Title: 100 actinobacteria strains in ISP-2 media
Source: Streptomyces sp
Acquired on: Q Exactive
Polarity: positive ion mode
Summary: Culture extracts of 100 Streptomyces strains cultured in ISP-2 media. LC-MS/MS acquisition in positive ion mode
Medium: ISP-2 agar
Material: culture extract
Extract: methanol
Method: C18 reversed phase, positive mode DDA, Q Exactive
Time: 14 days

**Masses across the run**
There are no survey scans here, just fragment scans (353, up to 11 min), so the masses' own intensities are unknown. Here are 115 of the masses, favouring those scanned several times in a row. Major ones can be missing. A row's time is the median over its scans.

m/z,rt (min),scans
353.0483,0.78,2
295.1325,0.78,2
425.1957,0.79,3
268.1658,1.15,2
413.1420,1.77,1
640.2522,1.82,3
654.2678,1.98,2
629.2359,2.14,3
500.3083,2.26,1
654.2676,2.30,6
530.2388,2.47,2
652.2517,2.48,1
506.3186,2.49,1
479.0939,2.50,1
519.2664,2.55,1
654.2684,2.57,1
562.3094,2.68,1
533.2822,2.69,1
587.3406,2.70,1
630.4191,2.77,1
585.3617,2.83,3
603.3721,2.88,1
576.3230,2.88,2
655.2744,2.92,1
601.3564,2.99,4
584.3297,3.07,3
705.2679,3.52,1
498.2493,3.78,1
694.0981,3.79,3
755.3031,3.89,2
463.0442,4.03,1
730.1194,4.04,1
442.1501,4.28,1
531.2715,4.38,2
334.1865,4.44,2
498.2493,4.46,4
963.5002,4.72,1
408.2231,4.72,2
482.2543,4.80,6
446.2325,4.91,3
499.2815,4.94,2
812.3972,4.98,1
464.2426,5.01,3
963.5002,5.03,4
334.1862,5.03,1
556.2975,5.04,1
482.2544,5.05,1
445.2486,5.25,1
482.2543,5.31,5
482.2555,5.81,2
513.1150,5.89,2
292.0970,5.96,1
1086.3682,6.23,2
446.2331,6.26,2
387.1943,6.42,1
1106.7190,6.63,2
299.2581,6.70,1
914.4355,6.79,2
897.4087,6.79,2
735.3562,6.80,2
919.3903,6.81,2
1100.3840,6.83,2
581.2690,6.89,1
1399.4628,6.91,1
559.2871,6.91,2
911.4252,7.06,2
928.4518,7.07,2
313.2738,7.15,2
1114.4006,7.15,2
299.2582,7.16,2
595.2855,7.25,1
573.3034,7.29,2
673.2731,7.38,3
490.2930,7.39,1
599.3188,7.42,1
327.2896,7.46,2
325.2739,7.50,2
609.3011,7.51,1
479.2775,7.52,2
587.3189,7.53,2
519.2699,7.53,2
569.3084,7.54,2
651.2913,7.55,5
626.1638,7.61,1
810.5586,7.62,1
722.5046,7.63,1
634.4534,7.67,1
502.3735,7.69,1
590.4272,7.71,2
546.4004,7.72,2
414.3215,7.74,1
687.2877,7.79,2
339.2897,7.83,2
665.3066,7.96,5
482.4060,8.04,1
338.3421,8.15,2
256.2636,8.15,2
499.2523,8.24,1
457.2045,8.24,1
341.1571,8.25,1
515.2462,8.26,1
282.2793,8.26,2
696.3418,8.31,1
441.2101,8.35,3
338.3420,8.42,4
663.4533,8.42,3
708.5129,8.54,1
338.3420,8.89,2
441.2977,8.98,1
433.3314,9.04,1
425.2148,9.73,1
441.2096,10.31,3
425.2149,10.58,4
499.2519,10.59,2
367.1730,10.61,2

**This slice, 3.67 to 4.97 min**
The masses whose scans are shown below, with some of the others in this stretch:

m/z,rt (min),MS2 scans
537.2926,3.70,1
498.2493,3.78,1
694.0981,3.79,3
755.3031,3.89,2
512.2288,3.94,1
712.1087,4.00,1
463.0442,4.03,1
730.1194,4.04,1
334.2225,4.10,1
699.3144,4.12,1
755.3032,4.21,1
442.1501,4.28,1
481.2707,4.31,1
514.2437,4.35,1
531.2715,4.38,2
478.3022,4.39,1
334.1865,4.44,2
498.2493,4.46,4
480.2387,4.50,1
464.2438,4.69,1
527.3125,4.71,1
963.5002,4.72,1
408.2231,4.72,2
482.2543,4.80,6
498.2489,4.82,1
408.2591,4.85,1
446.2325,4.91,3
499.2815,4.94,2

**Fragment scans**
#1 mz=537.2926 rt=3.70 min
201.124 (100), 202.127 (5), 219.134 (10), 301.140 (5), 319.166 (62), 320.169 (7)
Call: O=C(O)CCC(=O)NCCCCCN(O)C(=O)CCC(=O)NCCCCCN(O)C(=O)Cc1ccccc1 or a close isomer (C26H40N4O8, [M+H]+). Confidence 0.91.
Possible structures for C26H40N4O8 [M+H]+ (probability):
  O=C(O)CCC(=O)NCCCCCN(O)C(=O)CCC(=O)NCCCCCN(O)C(=O)Cc1ccccc1: 0.28
  other: 0.72
Peak formulas, by exact mass:
  m/z 319.166 C17H23N2O4+
  m/z 301.140 C13H21N2O6+
  m/z 219.134 C9H19N2O4+
  m/z 201.124 C9H17N2O3+

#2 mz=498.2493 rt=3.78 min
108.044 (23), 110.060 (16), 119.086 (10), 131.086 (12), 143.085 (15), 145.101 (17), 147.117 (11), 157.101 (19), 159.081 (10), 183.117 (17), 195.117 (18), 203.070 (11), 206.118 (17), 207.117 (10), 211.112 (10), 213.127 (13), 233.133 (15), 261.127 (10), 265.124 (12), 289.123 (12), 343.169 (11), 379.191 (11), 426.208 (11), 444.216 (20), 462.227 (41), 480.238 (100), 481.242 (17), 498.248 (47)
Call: Ion formula probably C28H36NO7+. Confidence 0.59.
Peak formulas, by exact mass:
  m/z 498.248 precursor
  m/z 480.238 C28H34NO6+
  m/z 462.227 C28H32NO5+
  m/z 444.216 C28H30NO4+
  m/z 426.208 C28H28NO3+
  m/z 379.191 C24H27O4+
  m/z 289.123 C20H17O2+
  m/z 265.124 C18H17O2+
  m/z 261.127 C19H17O+
  m/z 233.133 C18H17+
  m/z 213.127 C15H17O+
  m/z 211.112 C15H15O+
  m/z 207.117 C16H15+
  m/z 206.118 C12H16NO2+
  m/z 203.070 C12H11O3+
  m/z 195.117 C15H15+
  m/z 183.117 C14H15+
  m/z 159.081 C11H11O+
  m/z 157.101 C12H13+
  m/z 147.117 C11H15+
  m/z 145.101 C11H13+
  m/z 143.085 C11H11+
  m/z 131.086 C10H11+
  m/z 119.086 C9H11+
  m/z 110.060 C6H8NO+
  m/z 108.044 C6H6NO+

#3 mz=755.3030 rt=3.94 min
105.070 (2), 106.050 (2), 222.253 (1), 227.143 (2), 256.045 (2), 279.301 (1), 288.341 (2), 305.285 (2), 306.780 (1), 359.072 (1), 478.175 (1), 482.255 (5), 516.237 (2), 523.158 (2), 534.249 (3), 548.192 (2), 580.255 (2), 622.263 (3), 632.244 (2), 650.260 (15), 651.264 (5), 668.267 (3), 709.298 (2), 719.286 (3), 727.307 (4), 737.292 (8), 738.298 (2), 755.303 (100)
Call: Precursor loses H2O to 737.292, CO to 727.307, CH2O2 to 709.298. Ranked ion formulas (unconfirmed): C38H47N2O14+ 0.51. Top candidate: [M+H]+ of C38H46N2O14. If C38H47N2O14+: assigned ions: 737.292 C38H45N2O13+, 727.307 C37H47N2O13+, 709.298 C37H45N2O12+, 668.267 C35H42NO12+, 650.260 C35H40NO11+, 622.263 C34H40NO10+, 580.255 C32H38NO9+, 548.192 C30H30NO9+, 534.249 C31H36NO7+, 516.237 C31H34NO6+, 482.255 C28H36NO6+, 305.285 C21H37O+, 256.045 C10H10NO7+, 227.143 C16H19O+, 106.050 C3H8NO3+, 105.070 C8H9+. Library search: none.

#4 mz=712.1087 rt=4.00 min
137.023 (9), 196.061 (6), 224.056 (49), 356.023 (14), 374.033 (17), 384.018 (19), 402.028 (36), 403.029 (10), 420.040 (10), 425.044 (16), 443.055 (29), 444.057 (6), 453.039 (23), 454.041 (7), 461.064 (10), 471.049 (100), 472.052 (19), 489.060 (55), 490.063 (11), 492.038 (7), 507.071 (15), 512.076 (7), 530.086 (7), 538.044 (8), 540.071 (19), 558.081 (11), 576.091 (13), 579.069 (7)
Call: C20H31N3O23P+ fits the precursor's mass; [M+H]+ of C20H30N3O23P. Structure not assigned.
Peak formulas, by exact mass:
  m/z 538.044 C14H21NO19P+
  m/z 492.038 C13H19NO17P+
  m/z 443.055 C9H20N2O16P+
  m/z 425.044 C9H18N2O15P+
  m/z 224.056 C10H10NO5+
  m/z 196.061 C9H10NO4+
  m/z 137.023 C7H5O3+

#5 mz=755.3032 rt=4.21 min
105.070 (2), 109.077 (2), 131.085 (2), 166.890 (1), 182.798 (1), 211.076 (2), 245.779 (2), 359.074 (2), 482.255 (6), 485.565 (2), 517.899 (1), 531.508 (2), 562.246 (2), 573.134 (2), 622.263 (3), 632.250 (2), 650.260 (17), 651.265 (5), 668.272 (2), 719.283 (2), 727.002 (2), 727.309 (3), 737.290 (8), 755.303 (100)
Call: Precursor loses H2O to 737.290, CO to 727.309, 2 H2O to 719.283. Low-mass fragments fit 131.085 C10H11+, 109.077 C6H9N2+, 105.070 C8H9+. Ranked ion formulas (unconfirmed): C38H47N2O14+ 0.23. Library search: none.

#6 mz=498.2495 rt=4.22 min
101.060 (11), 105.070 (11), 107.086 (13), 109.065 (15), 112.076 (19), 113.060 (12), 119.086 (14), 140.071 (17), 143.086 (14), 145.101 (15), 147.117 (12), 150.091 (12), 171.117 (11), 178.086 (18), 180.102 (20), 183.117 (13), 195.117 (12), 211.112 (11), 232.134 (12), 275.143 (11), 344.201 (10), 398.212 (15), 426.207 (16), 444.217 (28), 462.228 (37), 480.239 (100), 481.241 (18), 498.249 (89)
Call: Ion formula probably C28H36NO7+. Confidence 0.80.
Peak formulas, by exact mass:
  m/z 498.249 precursor
  m/z 480.239 C28H34NO6+
  m/z 462.228 C28H32NO5+
  m/z 444.217 C28H30NO4+
  m/z 426.207 C28H28NO3+
  m/z 398.212 C27H28NO2+
  m/z 344.201 C24H26NO+
  m/z 275.143 C20H19O+
  m/z 232.134 C14H18NO2+
  m/z 211.112 C15H15O+
  m/z 195.117 C15H15+
  m/z 183.117 C14H15+
  m/z 180.102 C10H14NO2+
  m/z 178.086 C10H12NO2+
  m/z 171.117 C13H15+
  m/z 150.091 C9H12NO+
  m/z 147.117 C11H15+
  m/z 145.101 C11H13+
  m/z 143.086 C11H11+
  m/z 140.071 C7H10NO2+
  m/z 119.086 C9H11+
  m/z 113.060 C6H9O2+
  m/z 112.076 C6H10NO+
  m/z 109.065 C7H9O+
  m/z 107.086 C8H11+
  m/z 105.070 C8H9+
  m/z 101.060 C5H9O2+

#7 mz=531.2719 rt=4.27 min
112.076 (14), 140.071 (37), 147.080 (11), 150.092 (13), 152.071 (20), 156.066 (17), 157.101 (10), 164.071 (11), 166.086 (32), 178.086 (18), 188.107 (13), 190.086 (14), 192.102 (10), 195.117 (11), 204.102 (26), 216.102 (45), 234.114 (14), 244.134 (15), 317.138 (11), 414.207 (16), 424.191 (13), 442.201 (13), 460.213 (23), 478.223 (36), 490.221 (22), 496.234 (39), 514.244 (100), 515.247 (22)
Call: Ion C28H39N2O8+, likely [M+NH4]+ of C28H35NO8; structure open. Confidence 0.97.
Peak formulas, by exact mass:
  m/z 514.244 C28H36NO8+
  m/z 496.234 C28H34NO7+
  m/z 478.223 C28H32NO6+
  m/z 460.213 C28H30NO5+
  m/z 442.201 C28H28NO4+
  m/z 414.207 C27H28NO3+
  m/z 317.138 C18H21O5+
  m/z 244.134 C15H18NO2+
  m/z 234.114 C13H16NO3+
  m/z 216.102 C13H14NO2+
  m/z 204.102 C12H14NO2+
  m/z 195.117 C15H15+
  m/z 192.102 C11H14NO2+
  m/z 190.086 C11H12NO2+
  m/z 188.107 C12H14NO+
  m/z 178.086 C10H12NO2+
  m/z 166.086 C9H12NO2+
  m/z 164.071 C9H10NO2+
  m/z 157.101 C12H13+
  m/z 156.066 C7H10NO3+
  m/z 152.071 C8H10NO2+
  m/z 150.092 C9H12NO+
  m/z 147.080 C10H11O+
  m/z 140.071 C7H10NO2+
  m/z 112.076 C6H10NO+

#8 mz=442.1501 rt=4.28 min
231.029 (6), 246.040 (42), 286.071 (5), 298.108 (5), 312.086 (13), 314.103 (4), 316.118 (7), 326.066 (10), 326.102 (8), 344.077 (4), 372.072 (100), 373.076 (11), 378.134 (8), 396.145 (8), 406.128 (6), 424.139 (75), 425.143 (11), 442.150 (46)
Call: Ion C23H24NO8+, likely [M+H]+ of C23H23NO8; structure open. Confidence 0.96.
Possible structures for C23H23NO8 [M+H]+ (probability):
  CC1=CC(C)C(O)C(O)C(=O)C2(C)CNC3=C(O2)C(=O)c2c(cc(C)c(O)c2C1=O)C3=O: 0.44
  other: 0.56
Peak formulas, by exact mass:
  m/z 442.150 precursor
  m/z 424.139 C23H22NO7+
  m/z 406.128 C23H20NO6+
  m/z 396.145 C22H22NO6+
  m/z 378.134 C22H20NO5+
  m/z 372.072 C18H14NO8+
  m/z 344.077 C17H14NO7+
  m/z 326.102 C18H16NO5+
  m/z 326.066 C17H12NO6+
  m/z 316.118 C17H18NO5+
  m/z 314.103 C17H16NO5+
  m/z 312.086 C17H14NO5+
  m/z 298.108 C17H16NO4+
  m/z 286.071 C15H12NO5+
  m/z 246.040 C12H8NO5+
  m/z 231.029 C12H7O5+

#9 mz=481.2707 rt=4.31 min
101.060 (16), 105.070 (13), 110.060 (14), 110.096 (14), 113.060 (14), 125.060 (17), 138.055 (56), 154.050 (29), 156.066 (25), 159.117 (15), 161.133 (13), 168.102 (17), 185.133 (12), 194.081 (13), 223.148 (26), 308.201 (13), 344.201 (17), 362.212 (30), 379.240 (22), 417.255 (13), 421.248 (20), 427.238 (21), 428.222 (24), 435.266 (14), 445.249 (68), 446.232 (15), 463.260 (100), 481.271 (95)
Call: Precursor loses H2O to 463.260, 2 H2O to 445.249, 3 H2O to 427.238, C2H4O2 to 421.248. Ranked ion formulas (unconfirmed): C28H37N2O5+ 0.87. Top candidate: [M+H]+ of C28H36N2O5. If C28H37N2O5+: fragment formulas: 463.260 C28H35N2O4+, 446.232 C28H32NO4+, 445.249 C28H33N2O3+, 435.266 C27H35N2O3+, 428.222 C28H30NO3+, 427.238 C28H31N2O2+, 421.248 C26H33N2O3+, 417.255 C27H33N2O2+, 379.240 C24H31N2O2+, 362.212 C24H28NO2+, 344.201 C24H26NO+, 308.201 C21H26NO+, 223.148 C17H19+, 194.081 C10H12NO3+, 185.133 C14H17+, 168.102 C9H14NO2+, 161.133 C12H17+, 159.117 C12H15+, 156.066 C7H10NO3+, 154.050 C7H8NO3+, 138.055 C7H8NO2+, 125.060 C7H9O2+, 113.060 C6H9O2+, 110.096 C7H12N+, 110.060 C6H8NO+, 105.070 C8H9+, 101.060 C5H9O2+. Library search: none.

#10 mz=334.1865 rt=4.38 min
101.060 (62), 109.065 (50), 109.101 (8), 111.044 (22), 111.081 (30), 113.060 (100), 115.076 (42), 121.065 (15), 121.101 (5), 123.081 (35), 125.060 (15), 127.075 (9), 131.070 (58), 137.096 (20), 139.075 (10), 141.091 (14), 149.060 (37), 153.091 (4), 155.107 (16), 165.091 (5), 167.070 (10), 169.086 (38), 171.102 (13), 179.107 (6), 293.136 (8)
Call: Ion C15H28NO7+, likely [M+NH4]+ of C15H24O7; structure open. Confidence 0.87.
Peak formulas, by exact mass:
  m/z 179.107 C11H15O2+
  m/z 171.102 C9H15O3+
  m/z 169.086 C9H13O3+
  m/z 167.070 C9H11O3+
  m/z 165.091 C10H13O2+
  m/z 155.107 C9H15O2+
  m/z 153.091 C9H13O2+
  m/z 149.060 C9H9O2+
  m/z 141.091 C8H13O2+
  m/z 139.075 C8H11O2+
  m/z 137.096 C9H13O+
  m/z 131.070 C6H11O3+
  m/z 127.075 C7H11O2+
  m/z 125.060 C7H9O2+
  m/z 123.081 C8H11O+
  m/z 121.101 C9H13+
  m/z 121.065 C8H9O+
  m/z 115.076 C6H11O2+
  m/z 113.060 C6H9O2+
  m/z 111.081 C7H11O+
  m/z 111.044 C6H7O2+
  m/z 109.101 C8H13+
  m/z 109.065 C7H9O+
  m/z 101.060 C5H9O2+

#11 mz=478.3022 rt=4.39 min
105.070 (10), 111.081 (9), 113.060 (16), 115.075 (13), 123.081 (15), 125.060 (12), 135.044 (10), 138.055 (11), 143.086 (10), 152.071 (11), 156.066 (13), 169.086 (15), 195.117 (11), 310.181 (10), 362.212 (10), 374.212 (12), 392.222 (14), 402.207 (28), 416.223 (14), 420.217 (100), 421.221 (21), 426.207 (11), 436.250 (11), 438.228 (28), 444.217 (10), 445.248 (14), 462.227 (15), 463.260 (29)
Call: Ion formula probably C24H40N5O5+. A better scan would help confirm this. Much of the strong signal is not assigned to this ion.

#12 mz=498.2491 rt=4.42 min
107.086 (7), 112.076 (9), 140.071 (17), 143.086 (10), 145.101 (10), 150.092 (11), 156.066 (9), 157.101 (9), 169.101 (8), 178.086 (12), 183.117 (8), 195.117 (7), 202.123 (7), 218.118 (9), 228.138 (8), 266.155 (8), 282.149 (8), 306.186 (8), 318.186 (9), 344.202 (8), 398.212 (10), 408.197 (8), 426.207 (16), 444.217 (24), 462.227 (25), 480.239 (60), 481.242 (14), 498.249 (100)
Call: Ion formula probably C28H36NO7+. Confidence 0.90.
Peak formulas, by exact mass:
  m/z 498.249 precursor
  m/z 480.239 C28H34NO6+
  m/z 462.227 C28H32NO5+
  m/z 444.217 C28H30NO4+
  m/z 426.207 C28H28NO3+
  m/z 408.197 C28H26NO2+
  m/z 398.212 C27H28NO2+
  m/z 344.202 C24H26NO+
  m/z 318.186 C22H24NO+
  m/z 306.186 C21H24NO+
  m/z 282.149 C18H20NO2+
  m/z 266.155 C18H20NO+
  m/z 228.138 C15H18NO+
  m/z 218.118 C13H16NO2+
  m/z 202.123 C13H16NO+
  m/z 195.117 C15H15+
  m/z 183.117 C14H15+
  m/z 178.086 C10H12NO2+
  m/z 169.101 C13H13+
  m/z 157.101 C12H13+
  m/z 156.066 C7H10NO3+
  m/z 150.092 C9H12NO+
  m/z 145.101 C11H13+
  m/z 143.086 C11H11+
  m/z 140.071 C7H10NO2+
  m/z 112.076 C6H10NO+
  m/z 107.086 C8H11+

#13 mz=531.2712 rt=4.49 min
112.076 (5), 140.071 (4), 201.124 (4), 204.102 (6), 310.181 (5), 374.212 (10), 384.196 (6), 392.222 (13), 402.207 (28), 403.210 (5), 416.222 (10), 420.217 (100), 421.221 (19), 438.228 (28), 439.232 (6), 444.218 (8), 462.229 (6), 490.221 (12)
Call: Ion formula probably C28H39N2O8+. Confidence 0.54.
Peak formulas, by exact mass:
  m/z 438.228 C26H32NO5+
  m/z 420.217 C26H30NO4+
  m/z 416.222 C27H30NO3+
  m/z 402.207 C26H28NO3+
  m/z 392.222 C25H30NO3+
  m/z 384.196 C26H26NO2+
  m/z 374.212 C25H28NO2+
  m/z 310.181 C20H24NO2+
  m/z 204.102 C12H14NO2+
  m/z 201.124 C9H17N2O3+
  m/z 140.071 C7H10NO2+
  m/z 112.076 C6H10NO+

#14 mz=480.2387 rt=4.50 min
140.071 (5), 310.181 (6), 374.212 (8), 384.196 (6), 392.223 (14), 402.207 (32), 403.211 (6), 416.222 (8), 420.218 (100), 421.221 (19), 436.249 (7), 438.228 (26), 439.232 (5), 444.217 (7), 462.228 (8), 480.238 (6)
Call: Ion formula probably C28H34NO6+. Another ion of the same compound would help confirm this. Confidence 0.90.
Peak formulas, by exact mass:
  m/z 480.238 precursor
  m/z 462.228 C28H32NO5+
  m/z 444.217 C28H30NO4+
  m/z 438.228 C26H32NO5+
  m/z 436.249 C27H34NO4+
  m/z 420.218 C26H30NO4+
  m/z 416.222 C27H30NO3+
  m/z 402.207 C26H28NO3+
  m/z 392.223 C25H30NO3+
  m/z 384.196 C26H26NO2+
  m/z 374.212 C25H28NO2+
  m/z 310.181 C20H24NO2+
  m/z 140.071 C7H10NO2+

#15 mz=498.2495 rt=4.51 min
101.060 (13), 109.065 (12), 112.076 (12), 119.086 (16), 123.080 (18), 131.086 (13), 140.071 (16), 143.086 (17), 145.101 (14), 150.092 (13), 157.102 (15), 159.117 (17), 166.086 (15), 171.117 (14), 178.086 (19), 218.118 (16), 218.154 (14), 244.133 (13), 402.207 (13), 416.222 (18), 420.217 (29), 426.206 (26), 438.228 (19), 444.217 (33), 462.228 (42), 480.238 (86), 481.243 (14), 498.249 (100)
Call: The ion is C28H36NO7+. Confidence 0.94.
Peak formulas, by exact mass:
  m/z 498.249 precursor
  m/z 480.238 C28H34NO6+
  m/z 462.228 C28H32NO5+
  m/z 444.217 C28H30NO4+
  m/z 438.228 C26H32NO5+
  m/z 426.206 C28H28NO3+
  m/z 420.217 C26H30NO4+
  m/z 416.222 C27H30NO3+
  m/z 402.207 C26H28NO3+
  m/z 244.133 C15H18NO2+
  m/z 218.154 C14H20NO+
  m/z 218.118 C13H16NO2+
  m/z 178.086 C10H12NO2+
  m/z 171.117 C13H15+
  m/z 166.086 C9H12NO2+
  m/z 159.117 C12H15+
  m/z 157.102 C12H13+
  m/z 150.092 C9H12NO+
  m/z 145.101 C11H13+
  m/z 143.086 C11H11+
  m/z 140.071 C7H10NO2+
  m/z 131.086 C10H11+
  m/z 123.080 C8H11O+
  m/z 119.086 C9H11+
  m/z 112.076 C6H10NO+
  m/z 109.065 C7H9O+
  m/z 101.060 C5H9O2+

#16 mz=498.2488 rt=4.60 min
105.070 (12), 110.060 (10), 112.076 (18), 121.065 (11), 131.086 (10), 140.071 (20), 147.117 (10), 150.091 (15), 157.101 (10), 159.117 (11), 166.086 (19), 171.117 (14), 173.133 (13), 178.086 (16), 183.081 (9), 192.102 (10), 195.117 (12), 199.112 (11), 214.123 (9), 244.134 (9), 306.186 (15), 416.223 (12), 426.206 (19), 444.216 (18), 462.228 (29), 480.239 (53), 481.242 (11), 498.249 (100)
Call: The ion is C28H36NO7+. Confidence 0.96.
Peak formulas, by exact mass:
  m/z 498.249 precursor
  m/z 480.239 C28H34NO6+
  m/z 462.228 C28H32NO5+
  m/z 444.216 C28H30NO4+
  m/z 426.206 C28H28NO3+
  m/z 416.223 C27H30NO3+
  m/z 306.186 C21H24NO+
  m/z 244.134 C15H18NO2+
  m/z 214.123 C14H16NO+
  m/z 199.112 C14H15O+
  m/z 195.117 C15H15+
  m/z 192.102 C11H14NO2+
  m/z 183.081 C13H11O+
  m/z 178.086 C10H12NO2+
  m/z 173.133 C13H17+
  m/z 171.117 C13H15+
  m/z 166.086 C9H12NO2+
  m/z 159.117 C12H15+
  m/z 157.101 C12H13+
  m/z 150.091 C9H12NO+
  m/z 147.117 C11H15+
  m/z 140.071 C7H10NO2+
  m/z 131.086 C10H11+
  m/z 121.065 C8H9O+
  m/z 112.076 C6H10NO+
  m/z 110.060 C6H8NO+
  m/z 105.070 C8H9+

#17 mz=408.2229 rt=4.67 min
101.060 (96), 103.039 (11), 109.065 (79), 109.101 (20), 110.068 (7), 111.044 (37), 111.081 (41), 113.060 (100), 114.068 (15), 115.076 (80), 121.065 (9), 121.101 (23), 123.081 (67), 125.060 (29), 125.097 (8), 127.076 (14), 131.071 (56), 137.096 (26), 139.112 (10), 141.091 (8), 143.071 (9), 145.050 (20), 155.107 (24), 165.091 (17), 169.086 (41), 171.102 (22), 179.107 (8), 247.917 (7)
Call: Ion C18H34NO9+, likely [M+NH4]+ of C18H30O9; structure open. Confidence 0.76.
Peak formulas, by exact mass:
  m/z 179.107 C11H15O2+
  m/z 171.102 C9H15O3+
  m/z 169.086 C9H13O3+
  m/z 165.091 C10H13O2+
  m/z 155.107 C9H15O2+
  m/z 145.050 C6H9O4+
  m/z 143.071 C7H11O3+
  m/z 141.091 C8H13O2+
  m/z 139.112 C9H15O+
  m/z 137.096 C9H13O+
  m/z 131.071 C6H11O3+
  m/z 127.076 C7H11O2+
  m/z 125.097 C8H13O+
  m/z 125.060 C7H9O2+
  m/z 123.081 C8H11O+
  m/z 121.101 C9H13+
  m/z 121.065 C8H9O+
  m/z 115.076 C6H11O2+
  m/z 113.060 C6H9O2+
  m/z 111.081 C7H11O+
  m/z 111.044 C6H7O2+
  m/z 109.101 C8H13+
  m/z 109.065 C7H9O+
  m/z 103.039 C4H7O3+
  m/z 101.060 C5H9O2+

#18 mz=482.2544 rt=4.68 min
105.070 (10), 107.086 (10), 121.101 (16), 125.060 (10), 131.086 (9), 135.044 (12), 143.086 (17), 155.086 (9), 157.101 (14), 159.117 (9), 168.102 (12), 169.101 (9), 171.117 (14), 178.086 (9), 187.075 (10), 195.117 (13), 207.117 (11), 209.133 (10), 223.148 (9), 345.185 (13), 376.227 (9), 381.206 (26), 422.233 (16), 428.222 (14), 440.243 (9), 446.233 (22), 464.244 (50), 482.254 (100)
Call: Ion formula probably C28H36NO6+. Confidence 0.82.
Peak formulas, by exact mass:
  m/z 482.254 precursor
  m/z 464.244 C28H34NO5+
  m/z 446.233 C28H32NO4+
  m/z 440.243 C26H34NO5+
  m/z 428.222 C28H30NO3+
  m/z 422.233 C26H32NO4+
  m/z 381.206 C24H29O4+
  m/z 376.227 C25H30NO2+
  m/z 345.185 C24H25O2+
  m/z 223.148 C17H19+
  m/z 209.133 C16H17+
  m/z 207.117 C16H15+
  m/z 195.117 C15H15+
  m/z 187.075 C12H11O2+
  m/z 178.086 C10H12NO2+
  m/z 171.117 C13H15+
  m/z 169.101 C13H13+
  m/z 168.102 C9H14NO2+
  m/z 159.117 C12H15+
  m/z 157.101 C12H13+
  m/z 155.086 C12H11+
  m/z 143.086 C11H11+
  m/z 135.044 C8H7O2+
  m/z 131.086 C10H11+
  m/z 125.060 C7H9O2+
  m/z 121.101 C9H13+
  m/z 107.086 C8H11+
  m/z 105.070 C8H9+

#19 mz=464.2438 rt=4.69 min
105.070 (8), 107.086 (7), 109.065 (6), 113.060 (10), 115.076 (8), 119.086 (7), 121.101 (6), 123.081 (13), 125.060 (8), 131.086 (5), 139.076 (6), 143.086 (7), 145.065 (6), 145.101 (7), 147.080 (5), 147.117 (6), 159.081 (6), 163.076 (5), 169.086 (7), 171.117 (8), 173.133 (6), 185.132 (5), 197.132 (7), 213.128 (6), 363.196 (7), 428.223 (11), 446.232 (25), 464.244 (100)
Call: The ion is C28H34NO5+. Confidence 0.90.
Peak formulas, by exact mass:
  m/z 464.244 precursor
  m/z 446.232 C28H32NO4+
  m/z 428.223 C28H30NO3+
  m/z 363.196 C24H27O3+
  m/z 213.128 C15H17O+
  m/z 197.132 C15H17+
  m/z 185.132 C14H17+
  m/z 173.133 C13H17+
  m/z 171.117 C13H15+
  m/z 169.086 C9H13O3+
  m/z 163.076 C10H11O2+
  m/z 159.081 C11H11O+
  m/z 147.117 C11H15+
  m/z 147.080 C10H11O+
  m/z 145.101 C11H13+
  m/z 145.065 C10H9O+
  m/z 143.086 C11H11+
  m/z 139.076 C8H11O2+
  m/z 131.086 C10H11+
  m/z 125.060 C7H9O2+
  m/z 123.081 C8H11O+
  m/z 121.101 C9H13+
  m/z 119.086 C9H11+
  m/z 115.076 C6H11O2+
  m/z 113.060 C6H9O2+
  m/z 109.065 C7H9O+
  m/z 107.086 C8H11+
  m/z 105.070 C8H9+

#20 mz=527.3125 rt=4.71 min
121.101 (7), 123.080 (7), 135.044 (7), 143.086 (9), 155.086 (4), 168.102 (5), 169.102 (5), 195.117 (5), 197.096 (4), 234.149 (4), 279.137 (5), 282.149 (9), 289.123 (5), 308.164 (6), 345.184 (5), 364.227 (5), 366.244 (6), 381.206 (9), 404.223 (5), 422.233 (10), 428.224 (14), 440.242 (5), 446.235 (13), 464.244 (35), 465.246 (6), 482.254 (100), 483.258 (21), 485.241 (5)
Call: Precursor loses C2H7N to 482.254. Low-mass fragments fit 169.102 C13H13+, 143.086 C11H11+, 121.101 C9H13+. No confident formula. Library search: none.

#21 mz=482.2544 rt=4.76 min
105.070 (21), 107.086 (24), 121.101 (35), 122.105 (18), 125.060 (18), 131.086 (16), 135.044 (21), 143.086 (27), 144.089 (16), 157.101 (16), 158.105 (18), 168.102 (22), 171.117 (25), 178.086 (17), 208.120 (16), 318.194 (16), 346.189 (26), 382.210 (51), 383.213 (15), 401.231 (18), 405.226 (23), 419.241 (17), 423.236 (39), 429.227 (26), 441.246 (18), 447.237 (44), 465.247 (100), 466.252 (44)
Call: Ion formula probably C28H36NO6+. A better scan would help confirm this.

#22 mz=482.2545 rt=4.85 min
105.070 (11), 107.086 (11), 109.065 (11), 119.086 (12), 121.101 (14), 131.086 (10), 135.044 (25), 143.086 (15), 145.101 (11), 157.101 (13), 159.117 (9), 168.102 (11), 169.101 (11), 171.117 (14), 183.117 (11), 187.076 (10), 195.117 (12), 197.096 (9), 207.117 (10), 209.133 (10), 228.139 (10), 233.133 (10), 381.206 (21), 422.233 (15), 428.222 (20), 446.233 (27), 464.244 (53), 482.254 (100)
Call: Ion formula probably C28H36NO6+. Confidence 0.82.
Peak formulas, by exact mass:
  m/z 482.254 precursor
  m/z 464.244 C28H34NO5+
  m/z 446.233 C28H32NO4+
  m/z 428.222 C28H30NO3+
  m/z 422.233 C26H32NO4+
  m/z 381.206 C24H29O4+
  m/z 233.133 C18H17+
  m/z 228.139 C15H18NO+
  m/z 209.133 C16H17+
  m/z 207.117 C16H15+
  m/z 197.096 C14H13O+
  m/z 195.117 C15H15+
  m/z 187.076 C12H11O2+
  m/z 183.117 C14H15+
  m/z 171.117 C13H15+
  m/z 169.101 C13H13+
  m/z 168.102 C9H14NO2+
  m/z 159.117 C12H15+
  m/z 157.101 C12H13+
  m/z 145.101 C11H13+
  m/z 143.086 C11H11+
  m/z 135.044 C8H7O2+
  m/z 131.086 C10H11+
  m/z 121.101 C9H13+
  m/z 119.086 C9H11+
  m/z 109.065 C7H9O+
  m/z 107.086 C8H11+
  m/z 105.070 C8H9+

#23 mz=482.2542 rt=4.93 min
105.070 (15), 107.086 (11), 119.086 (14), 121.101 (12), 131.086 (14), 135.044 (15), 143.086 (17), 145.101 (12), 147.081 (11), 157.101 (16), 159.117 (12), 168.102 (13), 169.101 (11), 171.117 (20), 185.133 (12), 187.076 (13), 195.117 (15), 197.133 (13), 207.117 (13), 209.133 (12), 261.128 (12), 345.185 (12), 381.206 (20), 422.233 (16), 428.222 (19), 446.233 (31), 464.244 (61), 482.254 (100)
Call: Ion formula probably C28H36NO6+. Confidence 0.82.
Peak formulas, by exact mass:
  m/z 482.254 precursor
  m/z 464.244 C28H34NO5+
  m/z 446.233 C28H32NO4+
  m/z 428.222 C28H30NO3+
  m/z 422.233 C26H32NO4+
  m/z 381.206 C24H29O4+
  m/z 345.185 C24H25O2+
  m/z 261.128 C19H17O+
  m/z 209.133 C16H17+
  m/z 207.117 C16H15+
  m/z 197.133 C15H17+
  m/z 195.117 C15H15+
  m/z 187.076 C12H11O2+
  m/z 185.133 C14H17+
  m/z 171.117 C13H15+
  m/z 169.101 C13H13+
  m/z 168.102 C9H14NO2+
  m/z 159.117 C12H15+
  m/z 157.101 C12H13+
  m/z 147.081 C10H11O+
  m/z 145.101 C11H13+
  m/z 143.086 C11H11+
  m/z 135.044 C8H7O2+
  m/z 131.086 C10H11+
  m/z 121.101 C9H13+
  m/z 119.086 C9H11+
  m/z 107.086 C8H11+
  m/z 105.070 C8H9+

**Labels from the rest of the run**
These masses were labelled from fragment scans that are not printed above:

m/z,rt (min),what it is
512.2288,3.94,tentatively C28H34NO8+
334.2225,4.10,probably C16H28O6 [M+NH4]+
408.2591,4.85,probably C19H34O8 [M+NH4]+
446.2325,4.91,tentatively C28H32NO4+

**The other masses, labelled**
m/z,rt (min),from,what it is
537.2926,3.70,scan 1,"O=C(O)CCC(=O)NCCCCCN(O)C(=O)CCC(=O)NCCCCCN(O)C(=O)Cc1ccccc1 or an isomer, C26H40N4O8 [M+H]+"
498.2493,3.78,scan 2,tentatively C28H36NO7+
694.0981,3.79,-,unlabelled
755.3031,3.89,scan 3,unlabelled
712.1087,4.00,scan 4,probably C20H30N3O23P [M+H]+
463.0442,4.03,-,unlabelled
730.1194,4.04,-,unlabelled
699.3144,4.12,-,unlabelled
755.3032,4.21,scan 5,unlabelled
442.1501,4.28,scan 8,probably C23H23NO8 [M+H]+
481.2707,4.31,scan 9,unlabelled
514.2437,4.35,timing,probably [M+H]+ of the molecule that gives 531.2715 (C28H35NO8)
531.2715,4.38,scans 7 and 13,probably C28H35NO8 [M+NH4]+
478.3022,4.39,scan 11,tentatively C24H40N5O5+ (the spectrum may be mixed)
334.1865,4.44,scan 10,probably C15H24O7 [M+NH4]+
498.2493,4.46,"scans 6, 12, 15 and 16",tentatively C28H36NO7+
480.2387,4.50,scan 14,tentatively C28H34NO6+
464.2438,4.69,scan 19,C28H34NO5+
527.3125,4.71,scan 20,unlabelled
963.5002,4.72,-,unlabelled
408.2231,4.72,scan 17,probably C18H30O9 [M+NH4]+
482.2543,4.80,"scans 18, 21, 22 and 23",tentatively C28H36NO6+
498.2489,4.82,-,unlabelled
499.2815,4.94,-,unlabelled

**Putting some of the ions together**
- At 4.38 min, 2 masses probably come from one molecule, C28H35NO8: 531.2715 [M+NH4]+ and 514.2437 [M+H]+.